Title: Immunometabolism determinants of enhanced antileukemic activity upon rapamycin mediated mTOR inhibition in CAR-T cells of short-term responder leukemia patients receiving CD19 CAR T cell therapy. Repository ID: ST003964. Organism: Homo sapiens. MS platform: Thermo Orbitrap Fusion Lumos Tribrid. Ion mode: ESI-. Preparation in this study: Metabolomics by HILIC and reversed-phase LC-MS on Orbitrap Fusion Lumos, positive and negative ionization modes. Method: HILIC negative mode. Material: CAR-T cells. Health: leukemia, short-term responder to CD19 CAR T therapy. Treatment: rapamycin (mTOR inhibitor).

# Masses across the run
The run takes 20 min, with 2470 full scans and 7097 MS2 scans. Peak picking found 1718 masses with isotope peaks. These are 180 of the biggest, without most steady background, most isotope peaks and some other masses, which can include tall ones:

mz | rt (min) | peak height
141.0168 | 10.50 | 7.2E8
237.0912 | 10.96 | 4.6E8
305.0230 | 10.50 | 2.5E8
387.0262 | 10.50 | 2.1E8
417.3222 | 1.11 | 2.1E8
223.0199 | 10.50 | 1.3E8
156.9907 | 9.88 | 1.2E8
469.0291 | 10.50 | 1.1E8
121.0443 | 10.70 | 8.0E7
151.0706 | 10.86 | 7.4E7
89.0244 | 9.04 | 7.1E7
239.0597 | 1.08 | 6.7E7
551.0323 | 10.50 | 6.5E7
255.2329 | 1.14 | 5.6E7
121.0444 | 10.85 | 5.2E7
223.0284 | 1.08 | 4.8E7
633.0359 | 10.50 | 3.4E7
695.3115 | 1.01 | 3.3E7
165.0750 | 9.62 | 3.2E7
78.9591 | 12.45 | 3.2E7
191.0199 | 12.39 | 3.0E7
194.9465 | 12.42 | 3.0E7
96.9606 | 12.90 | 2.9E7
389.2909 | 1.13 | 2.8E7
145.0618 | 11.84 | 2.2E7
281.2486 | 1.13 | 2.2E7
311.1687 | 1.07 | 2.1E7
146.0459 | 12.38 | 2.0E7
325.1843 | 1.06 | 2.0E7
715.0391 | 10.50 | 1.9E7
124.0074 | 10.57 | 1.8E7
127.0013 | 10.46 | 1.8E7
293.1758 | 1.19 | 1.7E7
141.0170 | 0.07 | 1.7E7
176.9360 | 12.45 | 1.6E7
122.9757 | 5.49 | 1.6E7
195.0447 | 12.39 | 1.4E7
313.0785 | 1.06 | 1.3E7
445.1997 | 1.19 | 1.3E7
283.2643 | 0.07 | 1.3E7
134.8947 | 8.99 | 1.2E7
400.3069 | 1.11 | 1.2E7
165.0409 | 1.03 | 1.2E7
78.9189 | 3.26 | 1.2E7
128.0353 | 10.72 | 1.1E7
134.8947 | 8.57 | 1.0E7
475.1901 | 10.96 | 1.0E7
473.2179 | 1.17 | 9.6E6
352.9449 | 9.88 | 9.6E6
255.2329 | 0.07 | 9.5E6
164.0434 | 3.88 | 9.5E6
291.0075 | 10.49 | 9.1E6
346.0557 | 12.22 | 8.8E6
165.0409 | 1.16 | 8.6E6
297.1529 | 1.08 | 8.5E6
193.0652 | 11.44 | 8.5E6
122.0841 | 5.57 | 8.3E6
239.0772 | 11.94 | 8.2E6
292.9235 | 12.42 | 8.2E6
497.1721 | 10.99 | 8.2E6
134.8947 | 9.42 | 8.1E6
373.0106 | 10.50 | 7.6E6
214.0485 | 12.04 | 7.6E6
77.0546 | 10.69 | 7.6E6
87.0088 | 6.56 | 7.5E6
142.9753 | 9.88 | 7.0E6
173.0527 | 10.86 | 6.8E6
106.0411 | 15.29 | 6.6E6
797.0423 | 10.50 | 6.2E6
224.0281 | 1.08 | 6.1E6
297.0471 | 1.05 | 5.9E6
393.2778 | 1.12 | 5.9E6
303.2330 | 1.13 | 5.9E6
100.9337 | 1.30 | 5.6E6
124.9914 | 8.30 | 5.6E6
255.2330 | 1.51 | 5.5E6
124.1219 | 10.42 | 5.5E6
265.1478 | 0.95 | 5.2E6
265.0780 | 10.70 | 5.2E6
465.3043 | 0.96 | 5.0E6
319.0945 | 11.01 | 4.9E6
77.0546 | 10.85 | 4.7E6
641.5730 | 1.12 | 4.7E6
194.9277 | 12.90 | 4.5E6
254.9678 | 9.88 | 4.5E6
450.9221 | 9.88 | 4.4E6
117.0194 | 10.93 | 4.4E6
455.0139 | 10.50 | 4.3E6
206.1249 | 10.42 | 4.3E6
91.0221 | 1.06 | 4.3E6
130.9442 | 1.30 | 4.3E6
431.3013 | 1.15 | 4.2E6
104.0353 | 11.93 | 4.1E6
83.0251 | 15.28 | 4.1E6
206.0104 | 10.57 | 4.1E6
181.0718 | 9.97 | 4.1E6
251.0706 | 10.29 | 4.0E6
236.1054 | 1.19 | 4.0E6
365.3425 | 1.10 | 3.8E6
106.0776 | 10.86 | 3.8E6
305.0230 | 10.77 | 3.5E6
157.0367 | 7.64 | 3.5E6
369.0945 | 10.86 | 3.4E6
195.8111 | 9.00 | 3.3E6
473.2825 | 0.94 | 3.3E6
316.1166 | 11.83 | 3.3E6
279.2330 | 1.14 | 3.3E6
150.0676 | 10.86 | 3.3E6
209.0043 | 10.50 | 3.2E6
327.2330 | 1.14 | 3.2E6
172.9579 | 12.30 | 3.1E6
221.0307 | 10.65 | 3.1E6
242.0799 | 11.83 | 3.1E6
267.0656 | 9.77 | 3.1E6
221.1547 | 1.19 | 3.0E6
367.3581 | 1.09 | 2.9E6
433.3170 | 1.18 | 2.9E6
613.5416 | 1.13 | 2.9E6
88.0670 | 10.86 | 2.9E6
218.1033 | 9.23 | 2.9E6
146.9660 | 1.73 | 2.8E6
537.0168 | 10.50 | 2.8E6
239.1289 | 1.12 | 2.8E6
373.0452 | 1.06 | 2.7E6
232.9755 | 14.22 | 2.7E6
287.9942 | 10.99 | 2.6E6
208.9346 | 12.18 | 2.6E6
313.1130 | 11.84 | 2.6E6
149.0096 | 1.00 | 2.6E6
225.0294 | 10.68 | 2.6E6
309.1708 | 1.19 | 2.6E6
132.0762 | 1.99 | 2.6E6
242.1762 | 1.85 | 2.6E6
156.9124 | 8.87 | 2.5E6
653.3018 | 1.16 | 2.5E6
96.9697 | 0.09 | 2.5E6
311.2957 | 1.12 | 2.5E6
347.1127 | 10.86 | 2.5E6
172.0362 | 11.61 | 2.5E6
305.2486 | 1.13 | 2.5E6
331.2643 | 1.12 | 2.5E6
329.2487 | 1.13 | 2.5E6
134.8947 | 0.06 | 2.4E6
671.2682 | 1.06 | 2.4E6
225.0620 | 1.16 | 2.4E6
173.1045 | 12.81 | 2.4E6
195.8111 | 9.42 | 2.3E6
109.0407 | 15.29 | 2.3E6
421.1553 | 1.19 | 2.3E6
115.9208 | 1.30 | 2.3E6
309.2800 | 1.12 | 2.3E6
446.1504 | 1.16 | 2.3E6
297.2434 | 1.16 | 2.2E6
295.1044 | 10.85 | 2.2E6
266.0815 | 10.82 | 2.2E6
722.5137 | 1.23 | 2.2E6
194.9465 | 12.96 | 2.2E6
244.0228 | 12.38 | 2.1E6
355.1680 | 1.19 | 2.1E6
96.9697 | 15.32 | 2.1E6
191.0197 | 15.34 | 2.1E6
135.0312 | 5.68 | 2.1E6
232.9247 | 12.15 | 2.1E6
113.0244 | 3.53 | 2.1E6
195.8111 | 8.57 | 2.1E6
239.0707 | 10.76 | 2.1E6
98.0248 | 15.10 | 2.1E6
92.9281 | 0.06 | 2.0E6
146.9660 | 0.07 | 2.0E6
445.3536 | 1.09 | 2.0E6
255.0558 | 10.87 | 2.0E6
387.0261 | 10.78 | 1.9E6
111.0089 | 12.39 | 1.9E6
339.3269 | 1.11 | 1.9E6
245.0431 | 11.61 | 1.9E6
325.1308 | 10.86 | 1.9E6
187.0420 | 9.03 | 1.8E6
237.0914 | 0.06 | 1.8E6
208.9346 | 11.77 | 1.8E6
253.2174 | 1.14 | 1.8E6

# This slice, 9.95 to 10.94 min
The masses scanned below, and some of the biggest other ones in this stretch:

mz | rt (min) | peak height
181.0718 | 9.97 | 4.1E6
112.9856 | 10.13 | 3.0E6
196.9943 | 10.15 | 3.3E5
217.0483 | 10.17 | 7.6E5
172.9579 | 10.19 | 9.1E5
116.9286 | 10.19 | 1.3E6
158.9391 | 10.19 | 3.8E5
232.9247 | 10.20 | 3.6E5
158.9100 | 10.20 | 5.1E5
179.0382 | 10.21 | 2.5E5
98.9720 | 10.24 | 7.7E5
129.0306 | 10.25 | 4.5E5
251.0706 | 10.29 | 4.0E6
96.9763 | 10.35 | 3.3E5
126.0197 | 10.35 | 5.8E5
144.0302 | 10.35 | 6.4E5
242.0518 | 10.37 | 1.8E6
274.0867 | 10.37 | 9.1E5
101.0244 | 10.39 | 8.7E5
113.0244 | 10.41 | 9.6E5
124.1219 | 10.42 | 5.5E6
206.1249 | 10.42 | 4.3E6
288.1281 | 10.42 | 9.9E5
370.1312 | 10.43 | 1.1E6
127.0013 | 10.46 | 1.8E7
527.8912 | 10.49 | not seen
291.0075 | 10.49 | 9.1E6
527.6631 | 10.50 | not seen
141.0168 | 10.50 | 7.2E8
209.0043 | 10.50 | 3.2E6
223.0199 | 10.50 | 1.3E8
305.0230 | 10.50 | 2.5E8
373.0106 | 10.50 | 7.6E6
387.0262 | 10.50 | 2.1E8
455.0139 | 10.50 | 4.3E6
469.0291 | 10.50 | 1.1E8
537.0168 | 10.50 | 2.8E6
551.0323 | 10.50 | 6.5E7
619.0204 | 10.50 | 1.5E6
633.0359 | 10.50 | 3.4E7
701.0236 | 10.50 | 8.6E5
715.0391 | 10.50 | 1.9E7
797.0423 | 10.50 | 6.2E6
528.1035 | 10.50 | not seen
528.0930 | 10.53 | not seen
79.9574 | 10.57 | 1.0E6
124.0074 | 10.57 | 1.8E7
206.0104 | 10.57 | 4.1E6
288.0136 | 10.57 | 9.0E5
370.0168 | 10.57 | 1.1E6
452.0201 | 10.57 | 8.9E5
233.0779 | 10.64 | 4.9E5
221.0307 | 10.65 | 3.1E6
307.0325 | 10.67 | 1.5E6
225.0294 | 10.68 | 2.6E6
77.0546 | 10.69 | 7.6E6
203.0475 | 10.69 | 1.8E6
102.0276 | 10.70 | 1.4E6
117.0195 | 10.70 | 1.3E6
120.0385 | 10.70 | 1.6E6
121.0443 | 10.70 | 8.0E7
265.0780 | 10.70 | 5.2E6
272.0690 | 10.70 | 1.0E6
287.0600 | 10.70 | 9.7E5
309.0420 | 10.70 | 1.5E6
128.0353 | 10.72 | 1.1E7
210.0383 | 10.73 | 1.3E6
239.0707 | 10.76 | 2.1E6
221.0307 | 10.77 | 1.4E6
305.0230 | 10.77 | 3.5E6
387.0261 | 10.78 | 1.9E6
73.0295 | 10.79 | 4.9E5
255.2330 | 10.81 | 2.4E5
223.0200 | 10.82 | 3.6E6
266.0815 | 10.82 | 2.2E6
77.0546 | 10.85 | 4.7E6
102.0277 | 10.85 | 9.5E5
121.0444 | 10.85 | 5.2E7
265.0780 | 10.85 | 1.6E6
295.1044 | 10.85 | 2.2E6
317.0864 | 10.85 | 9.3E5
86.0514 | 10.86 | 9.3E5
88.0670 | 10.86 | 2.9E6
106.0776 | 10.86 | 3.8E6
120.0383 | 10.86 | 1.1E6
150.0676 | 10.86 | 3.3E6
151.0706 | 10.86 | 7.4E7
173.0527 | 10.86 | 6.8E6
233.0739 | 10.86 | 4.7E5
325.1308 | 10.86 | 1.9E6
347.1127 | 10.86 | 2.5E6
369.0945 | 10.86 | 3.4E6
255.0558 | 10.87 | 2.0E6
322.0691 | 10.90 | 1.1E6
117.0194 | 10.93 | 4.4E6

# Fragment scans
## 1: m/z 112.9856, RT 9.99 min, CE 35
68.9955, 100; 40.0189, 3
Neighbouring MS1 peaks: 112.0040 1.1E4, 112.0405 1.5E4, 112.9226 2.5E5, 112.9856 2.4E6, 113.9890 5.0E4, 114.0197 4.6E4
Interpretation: Likely Trifluoroacetic acid, O=C(O)C(F)(F)F (C2HF3O2, [M-H]-). (p = 0.82).
Chance of each structure for C2HF3O2 [M-H]-:
- Trifluoroacetic acid, O=C(O)C(F)(F)F: 0.82
- other: 0.18
Peak assignments:
- 68.9955 CF3- (CO2 lost)

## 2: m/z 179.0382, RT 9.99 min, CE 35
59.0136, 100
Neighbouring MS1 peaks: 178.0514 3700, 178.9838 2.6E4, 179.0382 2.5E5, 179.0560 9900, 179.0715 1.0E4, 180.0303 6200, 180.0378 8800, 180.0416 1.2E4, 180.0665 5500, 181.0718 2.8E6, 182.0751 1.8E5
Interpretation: Likely formula C6H12O4S ([M-H]-, ion C6H11O4S-). A better scan would help confirm this. (p = 0.80).
Chance of each structure for C6H12O4S [M-H]-:
- S5-methyl-5-thio-ribose, CSCC1OC(O)C(O)C1O: 0.20
- 2-(hydroxymethyl)-5-methylsulfanyloxolane-3,4-diol, CSC1OC(CO)C(O)C1O: 0.11
- 2-(hydroxymethyl)-5-sulfanyloxane-3,4-diol, OCC1OCC(S)C(O)C1O: 0.03
- 2-(sulfanylmethyl)oxane-3,4,5-triol, OC1COC(CS)C(O)C1O (in silico): 0.03
- other: 0.63
Peak assignments:
- 59.0136 C2H3O2-

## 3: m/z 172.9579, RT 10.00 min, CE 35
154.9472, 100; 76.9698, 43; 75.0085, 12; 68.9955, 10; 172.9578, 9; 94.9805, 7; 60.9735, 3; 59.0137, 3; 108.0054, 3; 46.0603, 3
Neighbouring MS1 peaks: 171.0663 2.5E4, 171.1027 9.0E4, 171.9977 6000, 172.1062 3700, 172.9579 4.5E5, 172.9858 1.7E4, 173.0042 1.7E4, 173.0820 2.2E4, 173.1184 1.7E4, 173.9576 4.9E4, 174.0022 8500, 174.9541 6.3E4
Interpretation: Likely inorganic or metal-containing ion. (p = 0.80)

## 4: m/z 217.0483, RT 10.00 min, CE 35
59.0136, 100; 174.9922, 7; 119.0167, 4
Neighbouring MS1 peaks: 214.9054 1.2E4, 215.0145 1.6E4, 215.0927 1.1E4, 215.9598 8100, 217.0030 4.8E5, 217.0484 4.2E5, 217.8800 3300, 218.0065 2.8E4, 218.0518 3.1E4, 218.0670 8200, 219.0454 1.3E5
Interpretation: [M+Cl]- of C6H14O6; probably Mannitol, OCC(O)C(O)C(O)C(O)CO or a near isomer. (p = 0.77) Class: Organooxygen compounds. The spectrum may be mixed.
Peak assignments:
- 59.0136 C2H3O2-

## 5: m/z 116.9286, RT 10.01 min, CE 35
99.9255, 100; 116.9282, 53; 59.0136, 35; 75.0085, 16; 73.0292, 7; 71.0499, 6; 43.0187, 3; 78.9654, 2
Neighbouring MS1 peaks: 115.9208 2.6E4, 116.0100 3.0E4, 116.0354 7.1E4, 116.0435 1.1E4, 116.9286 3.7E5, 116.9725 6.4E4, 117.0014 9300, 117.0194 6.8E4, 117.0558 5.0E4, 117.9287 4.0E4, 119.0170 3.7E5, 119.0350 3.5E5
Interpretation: No formula scored well. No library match.

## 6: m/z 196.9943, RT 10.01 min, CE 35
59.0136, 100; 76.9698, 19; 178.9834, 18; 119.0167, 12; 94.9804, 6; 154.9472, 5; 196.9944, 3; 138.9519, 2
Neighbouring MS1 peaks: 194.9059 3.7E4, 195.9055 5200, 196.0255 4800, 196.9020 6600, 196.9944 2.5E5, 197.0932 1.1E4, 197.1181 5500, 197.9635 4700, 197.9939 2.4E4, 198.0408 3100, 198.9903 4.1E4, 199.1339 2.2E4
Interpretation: Neutral losses: H2O to 178.9834. Tentative formulas, best first: C5H9O4S2-, score 0.61. If right, neutral C5H10O4S2, [M-H]-. If C5H9O4S2-: fragment formulas: 178.9834 C5H7O3S2-, 154.9472 C2H3O4S2-, 119.0167 C4H7O2S-, 94.9804 CH3O3S-, 76.9698 CHO2S-, 59.0136 C2H3O2-. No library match.

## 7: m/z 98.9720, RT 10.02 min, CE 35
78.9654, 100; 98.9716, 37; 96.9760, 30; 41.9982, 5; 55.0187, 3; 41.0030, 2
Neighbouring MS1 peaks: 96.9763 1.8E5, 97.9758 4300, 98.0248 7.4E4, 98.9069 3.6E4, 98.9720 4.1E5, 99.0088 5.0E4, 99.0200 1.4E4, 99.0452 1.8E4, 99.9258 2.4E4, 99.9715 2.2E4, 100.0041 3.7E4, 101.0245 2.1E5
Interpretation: Likely inorganic or metal-containing ion. (p = 0.80)

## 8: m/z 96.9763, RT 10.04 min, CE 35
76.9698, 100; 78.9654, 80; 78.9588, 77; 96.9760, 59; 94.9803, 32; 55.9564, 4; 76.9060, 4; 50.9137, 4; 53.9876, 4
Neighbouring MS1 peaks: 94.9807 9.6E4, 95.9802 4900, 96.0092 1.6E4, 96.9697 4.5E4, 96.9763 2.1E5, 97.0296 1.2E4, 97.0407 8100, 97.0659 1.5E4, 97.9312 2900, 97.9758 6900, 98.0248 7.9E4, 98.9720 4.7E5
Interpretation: Likely inorganic or metal-containing ion. (p = 0.80)

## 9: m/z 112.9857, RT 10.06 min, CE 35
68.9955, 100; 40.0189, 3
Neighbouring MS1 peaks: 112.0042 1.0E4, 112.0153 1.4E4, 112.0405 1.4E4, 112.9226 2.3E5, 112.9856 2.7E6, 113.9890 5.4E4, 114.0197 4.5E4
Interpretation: Likely Trifluoroacetic acid, O=C(O)C(F)(F)F (C2HF3O2, [M-H]-). (p = 0.82).
Chance of each structure for C2HF3O2 [M-H]-:
- Trifluoroacetic acid, O=C(O)C(F)(F)F: 0.82
- other: 0.18
Peak assignments:
- 68.9955 CF3- (CO2 lost)

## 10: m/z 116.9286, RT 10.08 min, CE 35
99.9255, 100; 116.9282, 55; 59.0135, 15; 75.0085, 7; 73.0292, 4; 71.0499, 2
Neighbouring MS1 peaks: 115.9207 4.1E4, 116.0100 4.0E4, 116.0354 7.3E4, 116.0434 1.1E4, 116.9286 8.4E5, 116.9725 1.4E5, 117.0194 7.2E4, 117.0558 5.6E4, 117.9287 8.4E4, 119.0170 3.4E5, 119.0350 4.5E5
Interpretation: No formula scored well. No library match.

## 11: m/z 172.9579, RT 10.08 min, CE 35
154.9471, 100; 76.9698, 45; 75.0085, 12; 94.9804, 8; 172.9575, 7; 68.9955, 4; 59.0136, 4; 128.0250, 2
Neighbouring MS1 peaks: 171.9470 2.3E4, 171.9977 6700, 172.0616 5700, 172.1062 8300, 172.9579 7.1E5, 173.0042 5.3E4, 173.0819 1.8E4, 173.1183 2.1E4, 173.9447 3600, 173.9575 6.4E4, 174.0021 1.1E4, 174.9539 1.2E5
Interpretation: Likely inorganic or metal-containing ion. (p = 0.80)

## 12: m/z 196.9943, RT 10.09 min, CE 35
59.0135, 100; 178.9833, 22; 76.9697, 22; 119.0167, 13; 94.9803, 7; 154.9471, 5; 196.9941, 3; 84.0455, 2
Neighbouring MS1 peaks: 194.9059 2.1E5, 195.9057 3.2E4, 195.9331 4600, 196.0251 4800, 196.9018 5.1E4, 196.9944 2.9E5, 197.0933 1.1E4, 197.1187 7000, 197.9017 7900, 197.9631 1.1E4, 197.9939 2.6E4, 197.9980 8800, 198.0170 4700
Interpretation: Neutral losses: H2O to 178.9833. Tentative formulas, best first: C5H9O4S2-, score 0.71. If right, neutral C5H10O4S2, [M-H]-. If C5H9O4S2-: assigned ions: 178.9833 C5H7O3S2-, 154.9471 C2H3O4S2-, 119.0167 C4H7O2S-, 94.9803 CH3O3S-, 76.9697 CHO2S-, 59.0135 C2H3O2-. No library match.

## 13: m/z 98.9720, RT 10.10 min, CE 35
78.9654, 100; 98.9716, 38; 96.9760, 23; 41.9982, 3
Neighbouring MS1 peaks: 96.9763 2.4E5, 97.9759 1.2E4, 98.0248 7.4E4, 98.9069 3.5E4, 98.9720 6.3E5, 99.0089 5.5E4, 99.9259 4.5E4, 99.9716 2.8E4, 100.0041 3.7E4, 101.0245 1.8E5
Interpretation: Likely inorganic or metal-containing ion. (p = 0.80)

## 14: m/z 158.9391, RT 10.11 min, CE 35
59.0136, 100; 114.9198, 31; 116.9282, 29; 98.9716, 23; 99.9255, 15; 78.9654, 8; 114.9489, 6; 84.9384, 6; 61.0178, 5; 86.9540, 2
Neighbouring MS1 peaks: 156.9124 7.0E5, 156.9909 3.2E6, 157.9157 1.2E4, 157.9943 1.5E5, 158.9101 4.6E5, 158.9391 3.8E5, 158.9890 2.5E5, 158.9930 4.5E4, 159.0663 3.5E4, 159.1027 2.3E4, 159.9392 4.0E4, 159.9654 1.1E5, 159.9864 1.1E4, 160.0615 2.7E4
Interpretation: No formula scored well. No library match. The spectrum may be mixed.

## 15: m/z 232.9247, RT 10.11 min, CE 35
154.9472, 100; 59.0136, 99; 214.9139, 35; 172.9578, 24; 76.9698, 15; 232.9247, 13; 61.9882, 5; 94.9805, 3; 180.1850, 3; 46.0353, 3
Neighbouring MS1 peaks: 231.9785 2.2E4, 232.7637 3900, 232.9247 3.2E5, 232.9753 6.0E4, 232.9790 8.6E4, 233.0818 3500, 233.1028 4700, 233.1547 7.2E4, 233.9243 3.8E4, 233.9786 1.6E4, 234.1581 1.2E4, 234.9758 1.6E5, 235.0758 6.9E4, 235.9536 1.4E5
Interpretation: Likely inorganic or metal-containing ion. (p = 0.80)

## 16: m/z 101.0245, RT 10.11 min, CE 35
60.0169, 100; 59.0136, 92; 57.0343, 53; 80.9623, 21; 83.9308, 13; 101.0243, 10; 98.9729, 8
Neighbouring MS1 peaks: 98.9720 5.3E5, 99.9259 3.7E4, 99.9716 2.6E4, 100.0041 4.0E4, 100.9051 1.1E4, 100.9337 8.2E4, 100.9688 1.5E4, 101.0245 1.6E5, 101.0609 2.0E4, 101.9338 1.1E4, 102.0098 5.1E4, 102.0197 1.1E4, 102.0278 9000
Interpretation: The ion is C4H5O3-. A better scan would help confirm this. (p = 0.98).
Peak assignments:
- 57.0343 C3H5O- (CO2 lost)
- 59.0136 C2H3O2- (C2H2O lost)
- 101.0243 precursor

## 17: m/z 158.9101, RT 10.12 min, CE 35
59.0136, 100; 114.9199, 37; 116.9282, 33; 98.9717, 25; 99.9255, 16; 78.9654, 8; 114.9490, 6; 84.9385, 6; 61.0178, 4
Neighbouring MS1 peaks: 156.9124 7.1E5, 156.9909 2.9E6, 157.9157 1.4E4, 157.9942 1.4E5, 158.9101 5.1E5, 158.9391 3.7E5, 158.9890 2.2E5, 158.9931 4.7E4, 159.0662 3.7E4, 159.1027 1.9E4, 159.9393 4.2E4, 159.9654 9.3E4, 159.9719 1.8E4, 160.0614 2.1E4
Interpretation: Likely inorganic or metal-containing ion. (p = 0.80) The spectrum may be mixed.

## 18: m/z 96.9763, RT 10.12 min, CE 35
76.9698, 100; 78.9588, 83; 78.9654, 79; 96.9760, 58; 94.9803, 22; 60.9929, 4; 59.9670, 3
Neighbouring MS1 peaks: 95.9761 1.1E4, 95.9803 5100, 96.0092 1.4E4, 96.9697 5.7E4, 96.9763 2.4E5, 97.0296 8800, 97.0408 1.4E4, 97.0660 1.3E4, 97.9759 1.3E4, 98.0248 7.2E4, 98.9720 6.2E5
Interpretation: Likely inorganic or metal-containing ion. (p = 0.80)

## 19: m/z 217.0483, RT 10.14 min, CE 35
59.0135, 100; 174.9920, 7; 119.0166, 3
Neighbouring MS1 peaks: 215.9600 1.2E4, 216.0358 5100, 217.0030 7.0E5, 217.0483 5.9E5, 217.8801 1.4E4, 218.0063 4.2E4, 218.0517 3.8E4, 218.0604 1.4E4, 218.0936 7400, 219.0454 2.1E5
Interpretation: [M+Cl]- of C6H14O6; probably Mannitol, OCC(O)C(O)C(O)C(O)CO or a near isomer. (p = 0.77) The spectrum may be mixed.
Peak assignments:
- 59.0135 C2H3O2-

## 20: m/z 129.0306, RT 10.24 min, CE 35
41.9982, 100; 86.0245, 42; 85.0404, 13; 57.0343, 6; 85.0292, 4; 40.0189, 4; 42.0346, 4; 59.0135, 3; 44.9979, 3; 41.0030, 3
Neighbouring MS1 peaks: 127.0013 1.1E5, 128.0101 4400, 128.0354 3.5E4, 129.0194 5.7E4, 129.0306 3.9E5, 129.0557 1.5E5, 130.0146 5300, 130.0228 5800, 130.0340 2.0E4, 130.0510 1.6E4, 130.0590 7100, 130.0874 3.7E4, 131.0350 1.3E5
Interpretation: The ion is C4H5N2O3-. (p = 1.00).
Peak assignments:
- 41.9982 CNO- (C3H5NO2 lost)
- 57.0343 C3H5O- (CN2O2 lost)
- 85.0404 C3H5N2O- (CO2 lost)
- 86.0245 C3H4NO2- (HNCO lost)

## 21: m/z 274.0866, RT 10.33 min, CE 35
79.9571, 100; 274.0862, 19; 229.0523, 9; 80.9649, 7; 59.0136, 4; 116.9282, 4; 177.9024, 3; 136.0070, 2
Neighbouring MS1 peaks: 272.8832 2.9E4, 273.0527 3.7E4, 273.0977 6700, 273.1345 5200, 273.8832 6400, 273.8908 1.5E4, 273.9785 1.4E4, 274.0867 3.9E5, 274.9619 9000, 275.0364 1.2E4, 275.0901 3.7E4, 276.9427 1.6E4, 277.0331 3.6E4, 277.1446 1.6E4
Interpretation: Likely formula C10H17N3O4S ([M-H]-, ion C10H16N3O4S-). (p = 0.99).
Chance of each structure for C10H17N3O4S [M-H]-:
- Nc1ccc(N(CCO)CCS(=O)(=O)O)cc1N (in silico): 0.19
- other: 0.81
Peak assignments:
- 59.0136 C2H3O2-
- 80.9649 HO3S-
- 274.0862 precursor

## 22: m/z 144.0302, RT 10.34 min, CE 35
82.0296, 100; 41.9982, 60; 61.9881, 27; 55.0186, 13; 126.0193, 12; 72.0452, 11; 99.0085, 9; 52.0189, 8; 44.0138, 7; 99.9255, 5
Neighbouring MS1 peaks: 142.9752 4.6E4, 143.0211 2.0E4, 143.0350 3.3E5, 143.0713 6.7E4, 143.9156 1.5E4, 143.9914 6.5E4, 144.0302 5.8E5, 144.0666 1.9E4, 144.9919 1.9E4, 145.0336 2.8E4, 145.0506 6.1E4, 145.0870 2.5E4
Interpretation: The ion is C5H6NO4-. (p = 1.00).
Peak assignments:
- 41.9982 CNO-
- 44.0138 CH2NO-
- 52.0189 C3H2N- (C2H4O4 lost)
- 55.0186 C3H3O- (C2H3NO3 lost)
- 72.0452 C3H6NO- (C2O3 lost)
- 82.0296 C4H4NO- (CH2O3 lost)
- 99.0085 C4H3O3- (CH3NO lost)
- 126.0193 C5H4NO3- (H2O lost)

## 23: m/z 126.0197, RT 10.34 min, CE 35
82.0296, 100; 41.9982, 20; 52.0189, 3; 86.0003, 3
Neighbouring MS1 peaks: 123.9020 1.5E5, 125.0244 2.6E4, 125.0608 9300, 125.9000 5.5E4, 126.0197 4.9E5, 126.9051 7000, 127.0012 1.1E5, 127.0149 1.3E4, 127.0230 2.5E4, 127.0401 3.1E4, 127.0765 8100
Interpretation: Appears at about the same time as scan 22, whose fragments include this mass, so it may be a piece formed before the scan. Without that clue: Likely formula C5H5NO3 ([M-H]-, ion C5H4NO3-). (p = 0.99).
Chance of each structure for C5H5NO3 [M-H]-:
- 5-oxo-1,2-dihydropyrrole-3-carboxylic acid, O=C1C=C(C(=O)O)CN1: 0.24
- 1H-Pyrrole-2-carboxylic acid, 4,5-dihydro-5-oxo-, O=C1CC=C(C(=O)O)N1: 0.05
- 4-isocyanatobut-2-enoic acid, O=C=NCC=CC(=O)O: 0.04
- other: 0.67
Peak assignments:
- 41.9982 CNO- (C4H4O2 lost)
- 82.0296 C4H4NO- (CO2 lost)

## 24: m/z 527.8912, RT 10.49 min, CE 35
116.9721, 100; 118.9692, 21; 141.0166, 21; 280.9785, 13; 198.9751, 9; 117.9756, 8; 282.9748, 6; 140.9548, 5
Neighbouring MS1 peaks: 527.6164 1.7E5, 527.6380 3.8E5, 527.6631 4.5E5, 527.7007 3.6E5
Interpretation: Likely inorganic or metal-containing ion. (p = 0.65)

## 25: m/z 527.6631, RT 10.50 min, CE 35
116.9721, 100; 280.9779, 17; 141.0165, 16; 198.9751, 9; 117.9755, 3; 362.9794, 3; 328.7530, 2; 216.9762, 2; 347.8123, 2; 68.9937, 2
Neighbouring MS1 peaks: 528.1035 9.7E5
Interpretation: Likely inorganic or metal-containing ion. (p = 0.65)

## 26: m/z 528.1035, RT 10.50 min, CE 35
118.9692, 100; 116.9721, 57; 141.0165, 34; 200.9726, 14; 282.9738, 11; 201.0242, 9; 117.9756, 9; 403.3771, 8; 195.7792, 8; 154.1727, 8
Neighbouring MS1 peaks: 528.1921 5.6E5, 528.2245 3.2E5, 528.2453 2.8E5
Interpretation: Likely inorganic or metal-containing ion. (p = 0.65)

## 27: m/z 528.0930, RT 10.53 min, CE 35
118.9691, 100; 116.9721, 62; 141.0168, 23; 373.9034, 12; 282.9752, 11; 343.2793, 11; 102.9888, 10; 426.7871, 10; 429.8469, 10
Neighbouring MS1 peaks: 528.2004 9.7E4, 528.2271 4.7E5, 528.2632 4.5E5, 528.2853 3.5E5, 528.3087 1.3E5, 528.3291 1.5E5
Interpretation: Likely inorganic or metal-containing ion. (p = 0.65)

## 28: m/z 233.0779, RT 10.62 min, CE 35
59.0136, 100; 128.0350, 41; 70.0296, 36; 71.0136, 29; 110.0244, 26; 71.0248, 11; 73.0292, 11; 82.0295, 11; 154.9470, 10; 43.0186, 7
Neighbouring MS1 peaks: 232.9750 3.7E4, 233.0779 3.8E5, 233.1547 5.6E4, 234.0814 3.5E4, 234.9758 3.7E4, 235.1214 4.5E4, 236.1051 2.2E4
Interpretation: Likely formula C8H14N2O6 ([M-H]-, ion C8H13N2O6-). (p = 0.87).
Peak assignments:
- 43.0186 C2H3O-
- 59.0136 C2H3O2-
- 70.0296 C3H4NO-
- 71.0136 C3H3O2-
- 71.0248 C2H3N2O-
- 73.0292 C3H5O2-
- 82.0295 C4H4NO-
- 110.0244 C5H4NO2-
- 128.0350 C5H6NO3-

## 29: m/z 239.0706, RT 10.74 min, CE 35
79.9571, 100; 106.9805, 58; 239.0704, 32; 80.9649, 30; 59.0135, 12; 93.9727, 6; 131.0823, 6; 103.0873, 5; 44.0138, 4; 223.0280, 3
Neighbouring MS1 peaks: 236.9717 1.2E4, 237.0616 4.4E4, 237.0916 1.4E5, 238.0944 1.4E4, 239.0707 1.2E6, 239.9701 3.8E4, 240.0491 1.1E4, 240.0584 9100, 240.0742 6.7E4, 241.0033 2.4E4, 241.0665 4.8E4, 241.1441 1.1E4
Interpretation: Likely formula C7H16N2O5S ([M-H]-, ion C7H15N2O5S-). (p = 0.99).
Peak assignments:
- 44.0138 CH2NO-
- 59.0135 C2H3O2-
- 80.9649 HO3S-
- 103.0873 C4H11N2O-
- 106.9805 C2H3O3S-
- 131.0823 C5H11N2O2-
- 239.0704 precursor

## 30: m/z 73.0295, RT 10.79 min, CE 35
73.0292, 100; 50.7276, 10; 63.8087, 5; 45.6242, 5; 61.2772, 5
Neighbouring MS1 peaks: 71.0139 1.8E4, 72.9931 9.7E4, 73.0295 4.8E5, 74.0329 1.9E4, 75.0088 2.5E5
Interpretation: The ion is C3H5O2-. A better scan would help confirm this.

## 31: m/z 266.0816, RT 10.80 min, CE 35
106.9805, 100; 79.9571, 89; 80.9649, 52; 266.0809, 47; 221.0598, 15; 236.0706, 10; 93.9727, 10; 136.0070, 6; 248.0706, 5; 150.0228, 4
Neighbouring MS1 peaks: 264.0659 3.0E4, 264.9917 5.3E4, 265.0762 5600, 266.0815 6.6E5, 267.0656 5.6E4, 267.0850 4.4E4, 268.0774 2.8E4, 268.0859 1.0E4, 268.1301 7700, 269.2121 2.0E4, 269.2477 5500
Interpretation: Likely formula C8H17N3O5S ([M-H]-, ion C8H16N3O5S-). (p = 0.94).
Peak assignments:
- 80.9649 HO3S-
- 106.9805 C2H3O3S-
- 136.0070 C3H6NO3S-
- 221.0598 C7H13N2O4S- (CH3NO lost)
- 236.0706 C7H14N3O4S- (CH2O lost)
- 248.0706 C8H14N3O4S- (H2O lost)
- 266.0809 precursor

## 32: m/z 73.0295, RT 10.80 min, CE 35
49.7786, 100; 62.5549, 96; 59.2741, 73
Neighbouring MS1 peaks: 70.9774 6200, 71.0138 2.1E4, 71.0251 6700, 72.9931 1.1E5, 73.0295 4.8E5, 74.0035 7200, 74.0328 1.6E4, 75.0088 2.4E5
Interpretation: The ion is C3H5O2-. A better scan would help confirm this. Some main peaks are unassigned, so the spectrum may be mixed.

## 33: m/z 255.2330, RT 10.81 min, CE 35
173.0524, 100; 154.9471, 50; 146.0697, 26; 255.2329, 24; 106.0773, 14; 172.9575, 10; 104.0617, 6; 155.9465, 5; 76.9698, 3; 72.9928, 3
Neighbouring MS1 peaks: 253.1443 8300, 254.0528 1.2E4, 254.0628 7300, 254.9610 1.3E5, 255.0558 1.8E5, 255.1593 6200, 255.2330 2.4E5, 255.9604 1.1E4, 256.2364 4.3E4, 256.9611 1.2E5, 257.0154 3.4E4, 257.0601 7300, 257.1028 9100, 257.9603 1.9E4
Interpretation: The ion is C16H31O2-. A better scan would help confirm this. Some main peaks are unassigned, so the spectrum may be mixed. The spectrum may be mixed.

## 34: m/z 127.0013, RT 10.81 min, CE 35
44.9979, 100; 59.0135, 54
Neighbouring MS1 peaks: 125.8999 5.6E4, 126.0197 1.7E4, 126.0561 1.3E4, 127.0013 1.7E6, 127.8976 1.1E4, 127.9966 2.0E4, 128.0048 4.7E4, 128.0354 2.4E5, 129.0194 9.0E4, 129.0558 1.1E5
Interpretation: Likely salt cluster ion: C3H4O4Na-. (p = 0.97)

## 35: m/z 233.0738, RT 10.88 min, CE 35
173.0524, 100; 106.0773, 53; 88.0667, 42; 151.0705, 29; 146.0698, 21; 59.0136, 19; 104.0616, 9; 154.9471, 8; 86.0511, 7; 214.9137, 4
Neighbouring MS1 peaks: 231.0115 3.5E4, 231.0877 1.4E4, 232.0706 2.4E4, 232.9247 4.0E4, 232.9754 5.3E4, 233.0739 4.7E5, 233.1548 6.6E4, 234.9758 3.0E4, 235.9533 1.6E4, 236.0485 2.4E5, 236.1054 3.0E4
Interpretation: Neutral losses: C2H4O2 to 173.0524. Low-mass fragments fit 59.0136 C2H3O2-. No formula scored well. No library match.

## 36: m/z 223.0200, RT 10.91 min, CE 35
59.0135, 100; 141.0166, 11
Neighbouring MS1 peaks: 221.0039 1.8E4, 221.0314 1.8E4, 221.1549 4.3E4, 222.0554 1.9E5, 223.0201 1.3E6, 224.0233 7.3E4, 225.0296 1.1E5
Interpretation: Likely salt cluster ion: C6H9O6Na2-. (p = 0.97)

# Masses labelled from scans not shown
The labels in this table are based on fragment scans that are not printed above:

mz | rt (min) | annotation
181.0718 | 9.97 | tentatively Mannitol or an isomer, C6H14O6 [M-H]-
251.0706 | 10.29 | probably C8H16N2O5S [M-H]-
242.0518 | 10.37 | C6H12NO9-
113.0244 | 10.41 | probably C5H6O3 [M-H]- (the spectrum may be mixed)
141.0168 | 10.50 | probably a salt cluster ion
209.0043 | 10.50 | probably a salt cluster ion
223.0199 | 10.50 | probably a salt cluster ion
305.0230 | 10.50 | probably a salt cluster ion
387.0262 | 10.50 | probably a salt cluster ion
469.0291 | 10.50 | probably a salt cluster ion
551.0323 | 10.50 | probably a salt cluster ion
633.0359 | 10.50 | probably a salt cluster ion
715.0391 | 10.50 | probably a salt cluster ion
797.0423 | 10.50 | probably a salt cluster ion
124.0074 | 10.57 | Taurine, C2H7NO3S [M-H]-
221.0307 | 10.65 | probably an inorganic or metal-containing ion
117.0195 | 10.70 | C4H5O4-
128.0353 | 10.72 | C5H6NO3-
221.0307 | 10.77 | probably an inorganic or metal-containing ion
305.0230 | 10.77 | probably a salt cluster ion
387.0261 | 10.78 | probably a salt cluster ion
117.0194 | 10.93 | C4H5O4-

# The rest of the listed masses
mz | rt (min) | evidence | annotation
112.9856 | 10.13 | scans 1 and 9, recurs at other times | likely Trifluoroacetic acid, C2HF3O2 [M-H]-, usually a lab contaminant (perhaps background, or a peak's tail)
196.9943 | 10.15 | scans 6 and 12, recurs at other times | no label (perhaps background, or a peak's tail)
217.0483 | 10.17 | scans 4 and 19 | likely Mannitol or an isomer, C6H14O6 [M+Cl]- (the spectrum may be mixed)
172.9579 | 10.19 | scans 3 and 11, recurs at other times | probably an inorganic or metal-containing ion (perhaps background, or a peak's tail)
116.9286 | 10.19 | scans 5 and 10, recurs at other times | no label (perhaps background, or a peak's tail)
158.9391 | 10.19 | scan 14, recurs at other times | no label (perhaps background, or a peak's tail)
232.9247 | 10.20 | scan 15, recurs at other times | probably an inorganic or metal-containing ion (perhaps background, or a peak's tail)
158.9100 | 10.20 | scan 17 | probably an inorganic or metal-containing ion
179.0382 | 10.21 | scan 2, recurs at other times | probably C6H12O4S [M-H]- (perhaps background, or a peak's tail)
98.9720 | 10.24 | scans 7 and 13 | probably an inorganic or metal-containing ion
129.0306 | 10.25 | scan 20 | C4H5N2O3-
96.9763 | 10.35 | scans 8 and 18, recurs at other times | probably an inorganic or metal-containing ion (perhaps background, or a peak's tail)
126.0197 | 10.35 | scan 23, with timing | C5H4NO3-, probably an in-source fragment of the molecule that gives 144.0302 (C5H6NO4-)
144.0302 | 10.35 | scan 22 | C5H6NO4-
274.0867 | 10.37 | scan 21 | probably C10H17N3O4S [M-H]-
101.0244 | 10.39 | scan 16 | probably C4H5O3-
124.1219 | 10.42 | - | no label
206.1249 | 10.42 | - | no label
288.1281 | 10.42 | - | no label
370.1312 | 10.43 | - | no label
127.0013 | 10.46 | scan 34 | probably a salt cluster ion
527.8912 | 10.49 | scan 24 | probably an inorganic or metal-containing ion (not in the survey scan, so doubtful)
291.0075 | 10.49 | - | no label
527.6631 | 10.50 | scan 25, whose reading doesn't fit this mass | no label
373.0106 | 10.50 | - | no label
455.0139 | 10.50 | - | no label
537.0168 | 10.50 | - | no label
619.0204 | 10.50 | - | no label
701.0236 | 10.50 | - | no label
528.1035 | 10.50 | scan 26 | probably an inorganic or metal-containing ion (not in the survey scan, so doubtful)
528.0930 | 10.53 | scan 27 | probably an inorganic or metal-containing ion (not in the survey scan, so doubtful)
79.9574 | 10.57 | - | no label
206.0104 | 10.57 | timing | probably [M-H+CH3COONa]- of the molecule that gives 124.0074 (Taurine)
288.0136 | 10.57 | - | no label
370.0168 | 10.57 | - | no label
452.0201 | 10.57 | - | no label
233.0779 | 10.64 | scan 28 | probably C8H14N2O6 [M-H]-
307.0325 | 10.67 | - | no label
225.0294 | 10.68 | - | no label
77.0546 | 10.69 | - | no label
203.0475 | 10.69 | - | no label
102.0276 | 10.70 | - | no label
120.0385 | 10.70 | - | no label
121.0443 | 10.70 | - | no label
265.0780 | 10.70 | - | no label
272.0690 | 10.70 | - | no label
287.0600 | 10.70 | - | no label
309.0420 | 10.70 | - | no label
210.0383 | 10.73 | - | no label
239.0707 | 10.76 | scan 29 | probably C7H16N2O5S [M-H]-
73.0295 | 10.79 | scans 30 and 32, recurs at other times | probably C3H5O2- (perhaps background, or a peak's tail)
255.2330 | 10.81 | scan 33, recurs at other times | probably C16H31O2- (the spectrum may be mixed) (perhaps background, or a peak's tail)
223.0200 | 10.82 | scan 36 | probably a salt cluster ion
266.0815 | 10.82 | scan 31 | probably C8H17N3O5S [M-H]-
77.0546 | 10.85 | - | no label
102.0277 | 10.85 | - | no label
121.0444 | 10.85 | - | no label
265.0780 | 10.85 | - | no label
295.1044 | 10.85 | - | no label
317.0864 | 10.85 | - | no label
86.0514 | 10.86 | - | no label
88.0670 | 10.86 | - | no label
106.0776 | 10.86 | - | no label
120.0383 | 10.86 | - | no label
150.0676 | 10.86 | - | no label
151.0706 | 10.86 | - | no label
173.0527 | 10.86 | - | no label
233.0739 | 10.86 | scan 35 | no label
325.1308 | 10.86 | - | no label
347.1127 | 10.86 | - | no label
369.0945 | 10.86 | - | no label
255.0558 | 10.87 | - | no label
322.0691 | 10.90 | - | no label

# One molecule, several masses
- At 10.57 min, 2 masses probably come from one molecule, Taurine (C2H7NO3S): 124.0074 [M-H]- and 206.0104 [M-H+CH3COONa]-.